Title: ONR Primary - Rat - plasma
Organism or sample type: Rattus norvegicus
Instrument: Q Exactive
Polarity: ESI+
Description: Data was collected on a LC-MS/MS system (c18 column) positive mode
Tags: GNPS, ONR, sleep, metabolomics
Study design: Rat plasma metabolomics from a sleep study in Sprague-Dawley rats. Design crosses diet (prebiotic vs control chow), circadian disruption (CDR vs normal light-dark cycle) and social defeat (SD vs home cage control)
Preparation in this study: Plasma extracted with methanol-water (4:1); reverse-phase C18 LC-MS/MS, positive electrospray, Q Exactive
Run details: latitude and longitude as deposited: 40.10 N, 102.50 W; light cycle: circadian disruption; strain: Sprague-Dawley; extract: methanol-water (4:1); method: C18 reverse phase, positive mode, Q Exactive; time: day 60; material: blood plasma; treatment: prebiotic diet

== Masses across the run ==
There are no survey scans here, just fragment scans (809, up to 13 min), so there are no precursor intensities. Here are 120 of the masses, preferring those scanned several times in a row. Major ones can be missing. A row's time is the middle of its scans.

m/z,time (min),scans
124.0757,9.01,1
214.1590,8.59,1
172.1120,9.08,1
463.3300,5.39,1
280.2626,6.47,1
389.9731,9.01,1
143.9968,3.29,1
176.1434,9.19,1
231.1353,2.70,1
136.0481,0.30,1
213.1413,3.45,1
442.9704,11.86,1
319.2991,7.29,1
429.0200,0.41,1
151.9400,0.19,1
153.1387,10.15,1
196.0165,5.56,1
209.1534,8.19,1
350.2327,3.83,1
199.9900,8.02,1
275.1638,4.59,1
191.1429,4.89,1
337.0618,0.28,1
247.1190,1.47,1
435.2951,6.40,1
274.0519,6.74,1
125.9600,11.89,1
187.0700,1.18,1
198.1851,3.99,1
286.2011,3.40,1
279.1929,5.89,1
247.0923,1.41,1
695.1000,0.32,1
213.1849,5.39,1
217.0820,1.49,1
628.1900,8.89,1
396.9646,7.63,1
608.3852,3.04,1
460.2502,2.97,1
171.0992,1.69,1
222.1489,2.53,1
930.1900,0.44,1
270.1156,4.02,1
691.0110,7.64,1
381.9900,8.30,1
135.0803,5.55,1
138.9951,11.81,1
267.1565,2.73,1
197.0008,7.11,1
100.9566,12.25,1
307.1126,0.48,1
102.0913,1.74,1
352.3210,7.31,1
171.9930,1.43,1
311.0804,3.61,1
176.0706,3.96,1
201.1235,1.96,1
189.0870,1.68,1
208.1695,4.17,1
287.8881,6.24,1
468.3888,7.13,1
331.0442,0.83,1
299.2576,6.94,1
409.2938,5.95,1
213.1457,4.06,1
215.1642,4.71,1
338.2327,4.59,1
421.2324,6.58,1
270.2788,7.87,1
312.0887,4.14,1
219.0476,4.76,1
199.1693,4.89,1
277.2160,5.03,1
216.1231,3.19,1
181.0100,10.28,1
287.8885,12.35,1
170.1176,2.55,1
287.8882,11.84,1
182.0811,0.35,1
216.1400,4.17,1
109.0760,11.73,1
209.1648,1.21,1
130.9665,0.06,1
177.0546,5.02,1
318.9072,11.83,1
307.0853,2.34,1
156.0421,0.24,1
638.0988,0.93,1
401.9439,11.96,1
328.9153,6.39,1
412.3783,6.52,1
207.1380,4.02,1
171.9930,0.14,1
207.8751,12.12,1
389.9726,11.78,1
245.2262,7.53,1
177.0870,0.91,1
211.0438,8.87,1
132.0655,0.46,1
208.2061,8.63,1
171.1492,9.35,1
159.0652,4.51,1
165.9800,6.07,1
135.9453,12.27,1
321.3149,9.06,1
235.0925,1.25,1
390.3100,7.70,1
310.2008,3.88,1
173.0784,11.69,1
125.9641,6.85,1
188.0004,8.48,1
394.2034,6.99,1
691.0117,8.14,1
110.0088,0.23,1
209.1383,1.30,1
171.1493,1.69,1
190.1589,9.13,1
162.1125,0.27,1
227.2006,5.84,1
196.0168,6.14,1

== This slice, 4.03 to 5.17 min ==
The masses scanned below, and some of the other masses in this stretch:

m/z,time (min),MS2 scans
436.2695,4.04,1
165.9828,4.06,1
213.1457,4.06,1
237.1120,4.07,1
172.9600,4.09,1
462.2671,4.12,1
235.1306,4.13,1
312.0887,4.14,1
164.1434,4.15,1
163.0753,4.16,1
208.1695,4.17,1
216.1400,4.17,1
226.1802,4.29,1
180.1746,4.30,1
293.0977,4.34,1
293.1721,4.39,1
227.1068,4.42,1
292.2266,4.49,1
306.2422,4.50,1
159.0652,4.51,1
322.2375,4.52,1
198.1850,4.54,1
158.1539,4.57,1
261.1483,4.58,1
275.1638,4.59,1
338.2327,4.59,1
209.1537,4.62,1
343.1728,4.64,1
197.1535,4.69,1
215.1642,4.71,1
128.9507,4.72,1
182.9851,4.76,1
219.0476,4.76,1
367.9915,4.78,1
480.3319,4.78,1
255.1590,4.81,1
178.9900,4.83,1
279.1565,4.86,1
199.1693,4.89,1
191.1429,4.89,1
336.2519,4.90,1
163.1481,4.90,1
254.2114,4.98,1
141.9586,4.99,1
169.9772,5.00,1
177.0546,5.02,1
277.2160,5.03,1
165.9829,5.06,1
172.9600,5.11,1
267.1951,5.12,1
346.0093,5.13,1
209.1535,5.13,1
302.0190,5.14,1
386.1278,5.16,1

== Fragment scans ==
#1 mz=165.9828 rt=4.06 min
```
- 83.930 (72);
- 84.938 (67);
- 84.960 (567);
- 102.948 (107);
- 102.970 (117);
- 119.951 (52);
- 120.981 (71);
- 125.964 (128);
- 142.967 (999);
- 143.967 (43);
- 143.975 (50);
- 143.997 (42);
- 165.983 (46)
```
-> Likely inorganic or metal-containing ion.

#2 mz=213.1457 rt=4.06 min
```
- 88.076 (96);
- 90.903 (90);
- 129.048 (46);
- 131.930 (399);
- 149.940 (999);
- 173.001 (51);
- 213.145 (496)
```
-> Likely inorganic or metal-containing ion.

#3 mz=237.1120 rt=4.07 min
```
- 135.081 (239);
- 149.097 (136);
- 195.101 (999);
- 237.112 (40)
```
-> Ion C13H17O4+, likely [M+H]+ of C13H16O4; structure open.
Fragment ions:
- 135.081 = C9H11O+
- 149.097 = C10H13O+
- 195.101 = C11H15O3+
- 237.112 = C13H17O4+ precursor

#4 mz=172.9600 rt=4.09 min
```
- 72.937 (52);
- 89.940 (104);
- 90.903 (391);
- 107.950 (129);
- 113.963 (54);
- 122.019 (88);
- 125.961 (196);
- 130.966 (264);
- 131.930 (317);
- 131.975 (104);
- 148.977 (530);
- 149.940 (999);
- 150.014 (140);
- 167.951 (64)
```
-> Likely inorganic or metal-containing ion.

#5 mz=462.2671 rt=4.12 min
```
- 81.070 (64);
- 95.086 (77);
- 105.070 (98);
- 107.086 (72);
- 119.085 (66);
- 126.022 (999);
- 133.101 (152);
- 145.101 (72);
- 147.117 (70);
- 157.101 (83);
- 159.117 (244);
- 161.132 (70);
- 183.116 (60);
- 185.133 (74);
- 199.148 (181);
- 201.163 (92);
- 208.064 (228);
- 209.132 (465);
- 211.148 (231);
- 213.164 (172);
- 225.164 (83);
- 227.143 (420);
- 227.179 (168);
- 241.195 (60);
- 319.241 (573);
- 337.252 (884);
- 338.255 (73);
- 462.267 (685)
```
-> Ion formula probably C26H40NO4S+.
Fragment ions:
- 81.070 = C6H9+
- 95.086 = C7H11+
- 105.070 = C8H9+
- 107.086 = C8H11+
- 119.085 = C9H11+
- 126.022 = C2H8NO3S+
- 133.101 = C10H13+
- 145.101 = C11H13+
- 147.117 = C11H15+
- 157.101 = C12H13+
- 159.117 = C12H15+
- 161.132 = C12H17+
- 183.116 = C14H15+
- 185.133 = C14H17+
- 199.148 = C15H19+
- 201.163 = C15H21+
- 208.064 = C7H14NO4S+
- 209.132 = C16H17+
- 211.148 = C16H19+
- 213.164 = C16H21+
- 225.164 = C17H21+
- 227.143 = C16H19O+
- 227.179 = C17H23+
- 241.195 = C18H25+
- 319.241 = C24H31+
- 337.252 = C24H33O+
- 462.267 = C26H40NO4S+ precursor

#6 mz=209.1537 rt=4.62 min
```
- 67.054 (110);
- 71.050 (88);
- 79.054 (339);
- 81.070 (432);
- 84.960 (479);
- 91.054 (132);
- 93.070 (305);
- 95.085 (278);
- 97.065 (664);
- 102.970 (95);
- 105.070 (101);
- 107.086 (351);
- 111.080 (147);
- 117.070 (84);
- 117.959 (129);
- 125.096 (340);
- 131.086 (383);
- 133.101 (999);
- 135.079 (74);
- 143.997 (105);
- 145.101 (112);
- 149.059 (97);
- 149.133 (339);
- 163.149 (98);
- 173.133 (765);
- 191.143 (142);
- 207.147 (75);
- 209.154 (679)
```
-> Ion formula C13H21O2+; adduct and structure open.
Fragment ions:
- 67.054 = C5H7+
- 71.050 = C4H7O+
- 79.054 = C6H7+
- 81.070 = C6H9+
- 91.054 = C7H7+
- 93.070 = C7H9+
- 95.085 = C7H11+
- 97.065 = C6H9O+
- 105.070 = C8H9+
- 107.086 = C8H11+
- 111.080 = C7H11O+
- 125.096 = C8H13O+
- 131.086 = C10H11+
- 133.101 = C10H13+
- 145.101 = C11H13+
- 149.133 = C11H17+
- 163.149 = C12H19+
- 173.133 = C13H17+
- 191.143 = C13H19O+

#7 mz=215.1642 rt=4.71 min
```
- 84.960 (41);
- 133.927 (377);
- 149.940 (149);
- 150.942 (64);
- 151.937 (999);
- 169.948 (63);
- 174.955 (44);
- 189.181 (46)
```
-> Likely inorganic or metal-containing ion.

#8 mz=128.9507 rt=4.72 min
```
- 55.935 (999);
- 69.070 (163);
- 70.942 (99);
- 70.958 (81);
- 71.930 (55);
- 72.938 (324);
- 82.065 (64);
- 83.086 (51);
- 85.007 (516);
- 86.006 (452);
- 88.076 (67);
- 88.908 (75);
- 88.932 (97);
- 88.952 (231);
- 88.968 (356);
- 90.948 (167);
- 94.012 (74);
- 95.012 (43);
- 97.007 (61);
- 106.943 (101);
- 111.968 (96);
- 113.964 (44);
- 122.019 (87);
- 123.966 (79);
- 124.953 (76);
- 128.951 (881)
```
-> Likely inorganic or metal-containing ion.

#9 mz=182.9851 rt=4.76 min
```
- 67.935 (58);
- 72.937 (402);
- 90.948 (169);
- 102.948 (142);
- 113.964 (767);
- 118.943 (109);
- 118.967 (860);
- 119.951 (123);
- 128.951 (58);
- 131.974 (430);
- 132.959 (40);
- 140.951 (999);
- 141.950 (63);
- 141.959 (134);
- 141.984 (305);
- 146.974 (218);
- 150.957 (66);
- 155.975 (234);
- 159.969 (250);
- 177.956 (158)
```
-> Likely inorganic or metal-containing ion.

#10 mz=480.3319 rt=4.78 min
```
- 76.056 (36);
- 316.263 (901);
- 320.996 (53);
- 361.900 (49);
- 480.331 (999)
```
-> Ion formula probably C27H46NO6+.
Fragment ions:
- 316.263 = C21H34NO+
- 480.331 = C27H46NO6+ precursor

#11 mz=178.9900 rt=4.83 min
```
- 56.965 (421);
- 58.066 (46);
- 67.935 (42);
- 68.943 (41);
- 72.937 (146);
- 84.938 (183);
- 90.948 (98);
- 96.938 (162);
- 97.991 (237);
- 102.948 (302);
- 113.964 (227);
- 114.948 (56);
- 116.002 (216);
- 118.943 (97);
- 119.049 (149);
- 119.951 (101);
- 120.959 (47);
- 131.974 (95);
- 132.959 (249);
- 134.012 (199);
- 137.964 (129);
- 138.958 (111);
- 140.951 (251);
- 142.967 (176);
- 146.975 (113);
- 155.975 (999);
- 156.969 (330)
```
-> Likely inorganic or metal-containing ion.

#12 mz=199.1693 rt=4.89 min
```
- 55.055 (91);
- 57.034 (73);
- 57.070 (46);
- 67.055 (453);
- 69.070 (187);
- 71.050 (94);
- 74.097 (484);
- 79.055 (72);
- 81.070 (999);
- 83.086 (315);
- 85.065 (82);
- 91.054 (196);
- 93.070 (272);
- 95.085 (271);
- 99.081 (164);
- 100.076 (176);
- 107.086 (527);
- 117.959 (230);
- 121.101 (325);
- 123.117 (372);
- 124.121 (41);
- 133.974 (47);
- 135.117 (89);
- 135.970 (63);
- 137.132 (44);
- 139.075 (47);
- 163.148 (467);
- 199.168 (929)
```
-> Ion C12H23O2+, likely [M+H]+ of C12H22O2; structure open.
Fragment ions:
- 55.055 = C4H7+
- 57.034 = C3H5O+
- 57.070 = C4H9+
- 67.055 = C5H7+
- 69.070 = C5H9+
- 71.050 = C4H7O+
- 79.055 = C6H7+
- 81.070 = C6H9+
- 83.086 = C6H11+
- 85.065 = C5H9O+
- 91.054 = C7H7+
- 93.070 = C7H9+
- 95.085 = C7H11+
- 99.081 = C6H11O+
- 107.086 = C8H11+
- 121.101 = C9H13+
- 123.117 = C9H15+
- 135.117 = C10H15+
- 137.132 = C10H17+
- 163.148 = C12H19+
- 199.168 = C12H23O2+ precursor

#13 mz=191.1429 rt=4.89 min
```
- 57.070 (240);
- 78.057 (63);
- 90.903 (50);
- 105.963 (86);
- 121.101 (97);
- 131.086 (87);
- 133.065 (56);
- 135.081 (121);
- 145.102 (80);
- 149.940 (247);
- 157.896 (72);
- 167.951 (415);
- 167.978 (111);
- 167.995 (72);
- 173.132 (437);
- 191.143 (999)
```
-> Ion C13H19O+, likely [M+H]+ of C13H18O; structure open. Likely class: Benzene and substituted derivatives. This scan alone may not settle the call.
Fragment ions:
- 57.070 = C4H9+
- 121.101 = C9H13+
- 131.086 = C10H11+
- 133.065 = C9H9O+
- 135.081 = C9H11O+
- 145.102 = C11H13+
- 173.132 = C13H17+
- 191.143 = C13H19O+ precursor

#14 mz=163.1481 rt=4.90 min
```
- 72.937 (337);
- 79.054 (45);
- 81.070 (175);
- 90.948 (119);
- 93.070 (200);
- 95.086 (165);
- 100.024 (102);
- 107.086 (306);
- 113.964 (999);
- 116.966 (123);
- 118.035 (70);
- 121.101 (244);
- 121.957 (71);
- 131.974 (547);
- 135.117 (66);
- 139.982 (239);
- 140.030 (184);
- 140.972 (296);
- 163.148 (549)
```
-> Appears at about the same time as scan 12, and together they fit one molecule, C12H22O2, as [M+H]+ there and [M+H-2H2O]+ here. That would make the ion C12H19+.

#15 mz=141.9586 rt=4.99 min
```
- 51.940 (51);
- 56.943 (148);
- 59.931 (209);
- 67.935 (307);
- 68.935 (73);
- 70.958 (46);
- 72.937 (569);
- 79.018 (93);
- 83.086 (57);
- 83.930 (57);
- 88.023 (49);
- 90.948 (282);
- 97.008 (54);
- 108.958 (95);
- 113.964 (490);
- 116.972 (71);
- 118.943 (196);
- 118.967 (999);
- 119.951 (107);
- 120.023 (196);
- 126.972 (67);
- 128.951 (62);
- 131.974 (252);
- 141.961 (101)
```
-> Likely inorganic or metal-containing ion.

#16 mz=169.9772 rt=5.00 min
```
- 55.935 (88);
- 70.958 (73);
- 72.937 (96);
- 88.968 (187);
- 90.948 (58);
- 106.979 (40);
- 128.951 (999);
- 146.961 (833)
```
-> Likely inorganic or metal-containing ion.

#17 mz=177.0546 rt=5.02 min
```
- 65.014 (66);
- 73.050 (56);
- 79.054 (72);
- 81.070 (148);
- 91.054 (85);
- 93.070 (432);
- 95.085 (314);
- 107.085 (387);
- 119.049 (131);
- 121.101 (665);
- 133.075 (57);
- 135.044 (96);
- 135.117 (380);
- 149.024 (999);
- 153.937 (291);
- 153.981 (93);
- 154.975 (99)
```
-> Ion formula probably C10H9O3+.

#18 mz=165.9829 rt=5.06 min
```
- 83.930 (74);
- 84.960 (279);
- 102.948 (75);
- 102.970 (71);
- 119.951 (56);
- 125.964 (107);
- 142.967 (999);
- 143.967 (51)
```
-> Likely inorganic or metal-containing ion.

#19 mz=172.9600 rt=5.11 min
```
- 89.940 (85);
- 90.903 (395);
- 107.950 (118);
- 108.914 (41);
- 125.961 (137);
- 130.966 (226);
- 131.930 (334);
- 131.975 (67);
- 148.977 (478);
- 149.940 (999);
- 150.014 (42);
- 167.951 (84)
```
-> Likely inorganic or metal-containing ion.

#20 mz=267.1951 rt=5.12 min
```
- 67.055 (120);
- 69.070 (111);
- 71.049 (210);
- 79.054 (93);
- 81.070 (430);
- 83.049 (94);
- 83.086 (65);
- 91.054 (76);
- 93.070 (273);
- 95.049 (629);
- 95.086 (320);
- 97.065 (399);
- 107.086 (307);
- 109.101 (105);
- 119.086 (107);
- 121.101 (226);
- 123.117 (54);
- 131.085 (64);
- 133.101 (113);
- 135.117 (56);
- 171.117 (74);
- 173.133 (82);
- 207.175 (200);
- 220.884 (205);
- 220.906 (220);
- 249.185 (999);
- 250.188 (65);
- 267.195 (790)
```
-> Ion formula C16H27O3+; adduct and structure open.
Fragment ions:
- 67.055 = C5H7+
- 69.070 = C5H9+
- 71.049 = C4H7O+
- 79.054 = C6H7+
- 81.070 = C6H9+
- 83.049 = C5H7O+
- 83.086 = C6H11+
- 91.054 = C7H7+
- 93.070 = C7H9+
- 95.049 = C6H7O+
- 95.086 = C7H11+
- 97.065 = C6H9O+
- 107.086 = C8H11+
- 109.101 = C8H13+
- 119.086 = C9H11+
- 121.101 = C9H13+
- 123.117 = C9H15+
- 131.085 = C10H11+
- 133.101 = C10H13+
- 135.117 = C10H15+
- 171.117 = C13H15+
- 173.133 = C13H17+
- 207.175 = C14H23O+
- 249.185 = C16H25O2+
- 267.195 = C16H27O3+ precursor

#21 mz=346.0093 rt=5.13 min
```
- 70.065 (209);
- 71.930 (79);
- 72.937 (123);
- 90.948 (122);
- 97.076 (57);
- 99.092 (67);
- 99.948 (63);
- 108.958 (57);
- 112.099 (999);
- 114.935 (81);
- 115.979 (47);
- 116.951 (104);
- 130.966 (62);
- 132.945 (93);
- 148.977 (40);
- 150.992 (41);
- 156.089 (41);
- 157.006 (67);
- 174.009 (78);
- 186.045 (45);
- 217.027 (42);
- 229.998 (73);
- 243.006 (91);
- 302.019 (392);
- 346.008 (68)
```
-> Reads as iron adduct ion (FeC10H14N2O8+).

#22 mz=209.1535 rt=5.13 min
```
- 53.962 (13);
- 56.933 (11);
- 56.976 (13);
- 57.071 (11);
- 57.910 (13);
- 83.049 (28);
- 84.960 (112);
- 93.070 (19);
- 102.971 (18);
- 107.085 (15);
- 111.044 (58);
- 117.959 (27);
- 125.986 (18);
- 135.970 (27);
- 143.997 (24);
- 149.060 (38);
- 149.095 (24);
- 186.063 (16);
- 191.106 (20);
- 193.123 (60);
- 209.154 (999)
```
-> Ion C13H21O2+, likely [M+H]+ of C13H20O2; structure open.

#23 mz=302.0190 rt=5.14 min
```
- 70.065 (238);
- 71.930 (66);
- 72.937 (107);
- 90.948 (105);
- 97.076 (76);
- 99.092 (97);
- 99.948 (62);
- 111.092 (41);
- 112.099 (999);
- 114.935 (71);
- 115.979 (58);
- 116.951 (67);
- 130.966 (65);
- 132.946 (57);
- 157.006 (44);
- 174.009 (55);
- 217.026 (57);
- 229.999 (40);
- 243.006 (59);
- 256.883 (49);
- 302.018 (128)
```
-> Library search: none. Formula: undetermined. Low-mass fragments fit 99.092 C5H11N2+, 97.076 C5H9N2+, 70.065 C4H8N+. Possible markers: 70.065 (proline immonium).

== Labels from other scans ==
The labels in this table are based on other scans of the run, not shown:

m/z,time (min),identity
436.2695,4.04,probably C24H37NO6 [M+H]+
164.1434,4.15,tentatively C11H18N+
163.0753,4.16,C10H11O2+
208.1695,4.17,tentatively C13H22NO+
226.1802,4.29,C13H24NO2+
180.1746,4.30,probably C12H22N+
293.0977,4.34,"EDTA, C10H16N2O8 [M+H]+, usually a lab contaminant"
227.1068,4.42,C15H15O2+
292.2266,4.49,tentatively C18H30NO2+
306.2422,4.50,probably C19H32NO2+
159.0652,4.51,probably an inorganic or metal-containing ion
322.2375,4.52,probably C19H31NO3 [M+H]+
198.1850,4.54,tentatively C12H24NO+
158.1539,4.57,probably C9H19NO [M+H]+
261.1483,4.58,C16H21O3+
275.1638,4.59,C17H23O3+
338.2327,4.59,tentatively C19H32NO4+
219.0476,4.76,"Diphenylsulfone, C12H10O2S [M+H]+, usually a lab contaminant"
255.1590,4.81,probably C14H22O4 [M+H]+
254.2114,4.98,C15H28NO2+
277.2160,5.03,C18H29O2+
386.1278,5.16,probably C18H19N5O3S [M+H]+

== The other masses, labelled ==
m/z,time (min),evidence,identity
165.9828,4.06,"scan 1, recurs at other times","probably an inorganic or metal-containing ion (perhaps background, or a peak's tail)"
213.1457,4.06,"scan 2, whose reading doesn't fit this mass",not assigned
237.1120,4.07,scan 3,probably C13H16O4 [M+H]+
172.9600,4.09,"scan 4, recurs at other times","probably an inorganic or metal-containing ion (perhaps background, or a peak's tail)"
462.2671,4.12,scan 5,tentatively C26H40NO4S+
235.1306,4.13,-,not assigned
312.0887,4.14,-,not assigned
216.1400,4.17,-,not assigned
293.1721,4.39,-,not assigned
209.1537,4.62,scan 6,C13H21O2+
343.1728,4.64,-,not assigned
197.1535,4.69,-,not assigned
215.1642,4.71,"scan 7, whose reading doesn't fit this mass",not assigned
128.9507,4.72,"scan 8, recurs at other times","probably an inorganic or metal-containing ion (perhaps background, or a peak's tail)"
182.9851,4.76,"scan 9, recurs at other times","probably an inorganic or metal-containing ion (perhaps background, or a peak's tail)"
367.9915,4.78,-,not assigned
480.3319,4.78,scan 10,tentatively C27H46NO6+
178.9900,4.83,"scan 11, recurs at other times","probably an inorganic or metal-containing ion (perhaps background, or a peak's tail)"
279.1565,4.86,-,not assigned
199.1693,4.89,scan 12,probably C12H22O2 [M+H]+
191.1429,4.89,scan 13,probably C13H18O [M+H]+
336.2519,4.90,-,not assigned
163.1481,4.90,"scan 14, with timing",probably [M+H-2H2O]+ of the molecule that gives 199.1693 (C12H22O2)
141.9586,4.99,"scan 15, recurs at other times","probably an inorganic or metal-containing ion (perhaps background, or a peak's tail)"
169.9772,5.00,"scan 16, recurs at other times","probably an inorganic or metal-containing ion (perhaps background, or a peak's tail)"
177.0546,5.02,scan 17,tentatively C10H9O3+
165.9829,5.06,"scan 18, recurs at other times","probably an inorganic or metal-containing ion (perhaps background, or a peak's tail)"
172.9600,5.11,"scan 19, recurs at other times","probably an inorganic or metal-containing ion (perhaps background, or a peak's tail)"
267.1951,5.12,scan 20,C16H27O3+
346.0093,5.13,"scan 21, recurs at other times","probably an iron adduct ion (perhaps background, or a peak's tail)"
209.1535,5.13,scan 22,probably C13H20O2 [M+H]+
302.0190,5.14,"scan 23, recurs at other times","not assigned (perhaps background, or a peak's tail)"

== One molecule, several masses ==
- At 4.89 min, 2 masses probably come from one molecule, C12H22O2: 199.1693 [M+H]+ and 163.1481 [M+H-2H2O]+.